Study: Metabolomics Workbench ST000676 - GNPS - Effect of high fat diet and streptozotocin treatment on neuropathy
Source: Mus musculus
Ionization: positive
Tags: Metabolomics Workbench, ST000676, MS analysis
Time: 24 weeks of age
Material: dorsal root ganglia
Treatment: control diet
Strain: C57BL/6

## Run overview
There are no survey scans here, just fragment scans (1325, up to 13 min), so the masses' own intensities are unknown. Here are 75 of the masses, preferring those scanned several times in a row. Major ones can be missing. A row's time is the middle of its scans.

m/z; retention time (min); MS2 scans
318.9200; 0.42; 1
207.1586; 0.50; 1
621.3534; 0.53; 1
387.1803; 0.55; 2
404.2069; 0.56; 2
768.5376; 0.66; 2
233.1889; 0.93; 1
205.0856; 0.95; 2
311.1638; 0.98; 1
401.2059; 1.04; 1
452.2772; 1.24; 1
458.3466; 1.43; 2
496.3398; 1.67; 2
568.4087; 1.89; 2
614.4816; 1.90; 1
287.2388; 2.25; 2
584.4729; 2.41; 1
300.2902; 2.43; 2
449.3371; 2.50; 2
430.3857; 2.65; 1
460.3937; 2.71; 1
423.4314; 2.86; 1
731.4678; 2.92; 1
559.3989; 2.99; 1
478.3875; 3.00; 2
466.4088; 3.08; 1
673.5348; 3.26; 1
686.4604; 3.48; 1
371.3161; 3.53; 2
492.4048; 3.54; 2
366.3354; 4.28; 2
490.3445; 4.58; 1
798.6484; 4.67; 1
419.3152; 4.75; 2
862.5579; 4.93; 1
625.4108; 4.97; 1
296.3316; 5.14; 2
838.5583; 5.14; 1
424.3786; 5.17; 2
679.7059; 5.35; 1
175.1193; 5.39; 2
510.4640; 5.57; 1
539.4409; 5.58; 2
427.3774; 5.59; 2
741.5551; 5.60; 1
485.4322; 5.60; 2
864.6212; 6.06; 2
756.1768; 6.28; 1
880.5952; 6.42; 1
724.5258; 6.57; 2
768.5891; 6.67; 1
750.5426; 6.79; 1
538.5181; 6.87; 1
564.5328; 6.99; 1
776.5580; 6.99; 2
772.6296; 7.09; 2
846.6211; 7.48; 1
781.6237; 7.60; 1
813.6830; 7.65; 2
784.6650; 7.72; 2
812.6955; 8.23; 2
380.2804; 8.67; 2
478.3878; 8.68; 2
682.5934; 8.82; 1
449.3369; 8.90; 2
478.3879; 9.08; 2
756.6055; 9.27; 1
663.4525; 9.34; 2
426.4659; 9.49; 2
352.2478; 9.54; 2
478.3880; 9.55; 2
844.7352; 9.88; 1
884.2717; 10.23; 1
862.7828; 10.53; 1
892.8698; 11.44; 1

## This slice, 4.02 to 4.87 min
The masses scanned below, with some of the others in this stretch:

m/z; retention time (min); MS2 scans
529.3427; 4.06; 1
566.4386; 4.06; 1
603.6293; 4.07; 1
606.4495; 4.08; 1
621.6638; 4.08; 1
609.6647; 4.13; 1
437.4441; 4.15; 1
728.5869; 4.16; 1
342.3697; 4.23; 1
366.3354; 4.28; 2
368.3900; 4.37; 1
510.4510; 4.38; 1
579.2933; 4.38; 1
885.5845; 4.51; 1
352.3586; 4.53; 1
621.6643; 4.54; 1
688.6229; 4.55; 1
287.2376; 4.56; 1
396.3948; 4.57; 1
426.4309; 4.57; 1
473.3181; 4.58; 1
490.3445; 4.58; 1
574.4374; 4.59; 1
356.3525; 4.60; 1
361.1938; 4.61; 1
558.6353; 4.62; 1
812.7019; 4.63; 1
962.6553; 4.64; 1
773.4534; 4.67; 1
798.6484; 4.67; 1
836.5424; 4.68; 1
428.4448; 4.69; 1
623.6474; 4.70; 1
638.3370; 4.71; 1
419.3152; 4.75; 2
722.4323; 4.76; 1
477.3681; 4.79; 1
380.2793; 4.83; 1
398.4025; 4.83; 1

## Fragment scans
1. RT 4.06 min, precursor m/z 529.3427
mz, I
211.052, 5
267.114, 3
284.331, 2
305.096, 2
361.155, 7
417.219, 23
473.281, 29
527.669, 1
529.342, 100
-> Ion formula probably C32H50O4P+. Confidence 0.52.
Peak formulas, by exact mass: 529.342: precursor | 473.281: C28H42O4P+ (C4H8 lost) | 417.219: C24H34O4P+ (C8H16 lost) | 361.155: C20H26O4P+ (C12H24 lost) | 305.096: C16H18O4P+ | 267.114: C14H20O3P+ | 211.052: C10H12O3P+

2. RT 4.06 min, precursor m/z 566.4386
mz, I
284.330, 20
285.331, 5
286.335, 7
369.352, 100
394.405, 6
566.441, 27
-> Ion formula probably C33H60NO6+. Confidence 0.58.
Peak formulas, by exact mass: 566.441: precursor | 394.405: C26H52NO+ (C7H8O5 lost) | 369.352: C27H45+ (C6H15NO6 lost) | 284.330: C19H42N+
Possible structures for C33H56O6 [M+NH4]+ (probability): cholesteryl galactoside, CC(C)CCCC(C)C1CCC2C3CC=C4CC(OC5OC(CO)C(O)C(O)C5O)CCC4(C)C3CCC12C: 46% | something else: 54%

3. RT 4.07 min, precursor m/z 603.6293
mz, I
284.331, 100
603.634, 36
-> Candidate ion formulas, none certain: C39H79N4+, score 0.09.

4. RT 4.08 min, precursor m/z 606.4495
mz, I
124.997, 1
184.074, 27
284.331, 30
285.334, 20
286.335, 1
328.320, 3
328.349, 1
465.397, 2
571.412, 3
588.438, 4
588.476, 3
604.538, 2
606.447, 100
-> Ion C32H65NO7P+, likely [M+H]+ of C32H64NO7P; structure open. Confidence 0.89.
Peak formulas, by exact mass: 606.447: precursor | 588.438: C32H63NO6P+ (H2O lost) | 571.412: C32H60O6P+ (H2O + NH3 lost) | 465.397: C29H53O4+ | 328.320: C20H42NO2+ | 284.331: C19H42N+ | 184.074: C5H15NO4P+

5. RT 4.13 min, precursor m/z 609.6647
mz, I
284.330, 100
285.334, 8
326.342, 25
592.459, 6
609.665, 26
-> Candidate ion formulas, none certain: C40H85N2O+, score 0.30.

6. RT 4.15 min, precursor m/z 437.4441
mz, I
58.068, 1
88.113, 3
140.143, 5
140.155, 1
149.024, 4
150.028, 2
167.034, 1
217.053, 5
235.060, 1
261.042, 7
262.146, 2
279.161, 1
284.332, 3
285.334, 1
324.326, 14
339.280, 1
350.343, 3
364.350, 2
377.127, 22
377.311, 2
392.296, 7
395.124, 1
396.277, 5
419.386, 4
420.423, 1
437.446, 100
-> Fragments with one fitting formula: 140.143 C9H18N+, 88.113 C5H14N+.

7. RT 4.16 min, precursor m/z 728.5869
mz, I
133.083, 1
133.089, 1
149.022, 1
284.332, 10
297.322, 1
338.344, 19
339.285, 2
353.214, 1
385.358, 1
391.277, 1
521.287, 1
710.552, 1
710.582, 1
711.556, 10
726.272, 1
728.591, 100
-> Ion formula probably C38H82NO11+. The call may need more than this one scan.

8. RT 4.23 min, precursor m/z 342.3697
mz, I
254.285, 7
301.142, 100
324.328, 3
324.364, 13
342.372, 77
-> Ion formula probably C22H48NO+.

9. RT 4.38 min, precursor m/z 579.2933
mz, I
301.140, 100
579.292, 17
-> Ion formula probably C32H44NaO8+. Confidence 0.72.
Peak formulas, by exact mass: 579.292: precursor | 301.140: C16H22NaO4+

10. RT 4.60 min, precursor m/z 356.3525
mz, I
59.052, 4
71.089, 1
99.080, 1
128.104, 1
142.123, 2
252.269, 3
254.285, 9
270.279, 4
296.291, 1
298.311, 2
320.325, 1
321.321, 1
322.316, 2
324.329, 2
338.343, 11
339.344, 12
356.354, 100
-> Ion formula probably C22H46NO2+. Confidence 0.86.
Peak formulas, by exact mass: 356.354: precursor | 338.343: C22H44NO+ (H2O lost) | 298.311: C19H40NO+ (C3H6O lost) | 270.279: C17H36NO+ (C5H10O lost) | 254.285: C17H36N+ (C5H10O2 lost) | 252.269: C17H34N+ (C5H12O2 lost) | 142.123: C8H16NO+ | 99.080: C6H11O+
Possible structures for C22H45NO2 [M+H]+ (probability): N-butyl-12-hydroxyoctadecanamide, CCCCCCC(O)CCCCCCCCCCC(=O)NCCCC: 5% | 6-(hexadecylamino)hexanoic acid, CCCCCCCCCCCCCCCCNCCCCCC(=O)O: 4% | something else: 91%

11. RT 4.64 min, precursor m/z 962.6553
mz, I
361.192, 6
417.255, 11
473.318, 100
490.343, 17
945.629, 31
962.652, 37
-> Ion formula probably C58H94NO6P2+. This ion alone may not settle the call. Confidence 0.73.
Peak formulas, by exact mass: 962.652: precursor | 945.629: C58H91O6P2+ (NH3 lost)

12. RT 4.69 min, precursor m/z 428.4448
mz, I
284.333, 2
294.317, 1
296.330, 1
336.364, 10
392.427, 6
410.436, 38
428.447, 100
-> Ion C27H58NO2+, likely [M+H]+ of C27H57NO2; structure open. Confidence 0.76.
Peak formulas, by exact mass: 428.447: precursor | 410.436: C27H56NO+ (H2O lost) | 392.427: C27H54N+ (2 H2O lost) | 284.333: C19H42N+ (C8H16O2 lost)

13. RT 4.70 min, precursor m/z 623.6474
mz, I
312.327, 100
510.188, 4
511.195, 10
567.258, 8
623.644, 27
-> Ion formula probably C40H83N2O2+. Confidence 0.70.
Peak formulas, by exact mass: 623.644: precursor | 312.327: C20H42NO+

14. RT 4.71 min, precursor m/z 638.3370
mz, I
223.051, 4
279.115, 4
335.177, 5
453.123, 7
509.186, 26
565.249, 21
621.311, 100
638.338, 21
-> Ion formula probably C33H54NO7P2+. Confidence 0.59.
Peak formulas, by exact mass: 638.338: precursor | 621.311: C33H51O7P2+ (NH3 lost) | 565.249: C29H43O7P2+ (C4H11N lost) | 509.186: C25H35O7P2+ (C8H19N lost) | 453.123: C21H27O7P2+ (C12H27N lost) | 279.115: C15H20O3P+
Possible structures for C33H50O7P2 [M+NH4]+ (probability): CC(C)(C)c1ccc(OP2OCC3(CO2)COP(=O)(Oc2ccc(C(C)(C)C)cc2C(C)(C)C)OC3)c(C(C)(C)C)c1: 39% | something else: 61%

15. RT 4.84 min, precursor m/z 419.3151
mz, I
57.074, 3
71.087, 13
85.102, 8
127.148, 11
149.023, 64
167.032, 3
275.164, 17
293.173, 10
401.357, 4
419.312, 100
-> [M+H]+ of C26H42O4. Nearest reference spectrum Bis(3,5,5-trimethylhexyl) phthalate, CC(C)(C)CC(C)CCOC(=O)c1ccccc1C(=O)OCCC(C)CC(C)(C)C; the fit is partial, so an isomer is as likely.
Peak formulas, by exact mass: 419.312: precursor | 293.173: C17H25O4+ (C9H18 lost) | 275.164: C17H23O3+ (C9H20O lost) | 149.023: C8H5O3+ | 127.148: C9H19+ | 85.102: C6H13+

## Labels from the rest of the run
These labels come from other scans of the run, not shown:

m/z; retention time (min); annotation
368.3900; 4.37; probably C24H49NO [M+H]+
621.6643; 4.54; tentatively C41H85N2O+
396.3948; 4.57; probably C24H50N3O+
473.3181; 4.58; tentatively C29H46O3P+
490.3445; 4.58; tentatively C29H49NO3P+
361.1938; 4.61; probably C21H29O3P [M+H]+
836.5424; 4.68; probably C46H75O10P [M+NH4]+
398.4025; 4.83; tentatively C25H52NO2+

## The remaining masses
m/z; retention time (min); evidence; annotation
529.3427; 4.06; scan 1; tentatively C32H50O4P+
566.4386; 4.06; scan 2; tentatively C33H60NO6+
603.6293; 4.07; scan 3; not assigned
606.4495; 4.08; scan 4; probably C32H64NO7P [M+H]+
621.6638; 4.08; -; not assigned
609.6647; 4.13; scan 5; not assigned
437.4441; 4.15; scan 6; not assigned
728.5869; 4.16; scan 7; tentatively C38H82NO11+
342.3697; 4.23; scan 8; tentatively C22H48NO+
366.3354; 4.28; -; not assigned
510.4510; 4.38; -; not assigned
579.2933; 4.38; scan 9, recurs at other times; tentatively C32H44NaO8+ (perhaps background, or a peak's tail)
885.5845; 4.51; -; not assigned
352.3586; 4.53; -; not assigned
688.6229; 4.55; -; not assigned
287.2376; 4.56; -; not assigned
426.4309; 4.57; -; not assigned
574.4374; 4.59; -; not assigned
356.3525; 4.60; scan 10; tentatively C22H46NO2+
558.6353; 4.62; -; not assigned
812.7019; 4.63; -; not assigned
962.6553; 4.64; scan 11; tentatively C58H94NO6P2+
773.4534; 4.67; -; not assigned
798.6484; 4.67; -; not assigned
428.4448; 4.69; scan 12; probably C27H57NO2 [M+H]+
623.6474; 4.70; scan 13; tentatively C40H83N2O2+
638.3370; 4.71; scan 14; tentatively C33H54NO7P2+
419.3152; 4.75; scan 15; tentatively Bis(3,5,5-trimethylhexyl) phthalate or an isomer, C26H42O4 [M+H]+, usually a lab contaminant
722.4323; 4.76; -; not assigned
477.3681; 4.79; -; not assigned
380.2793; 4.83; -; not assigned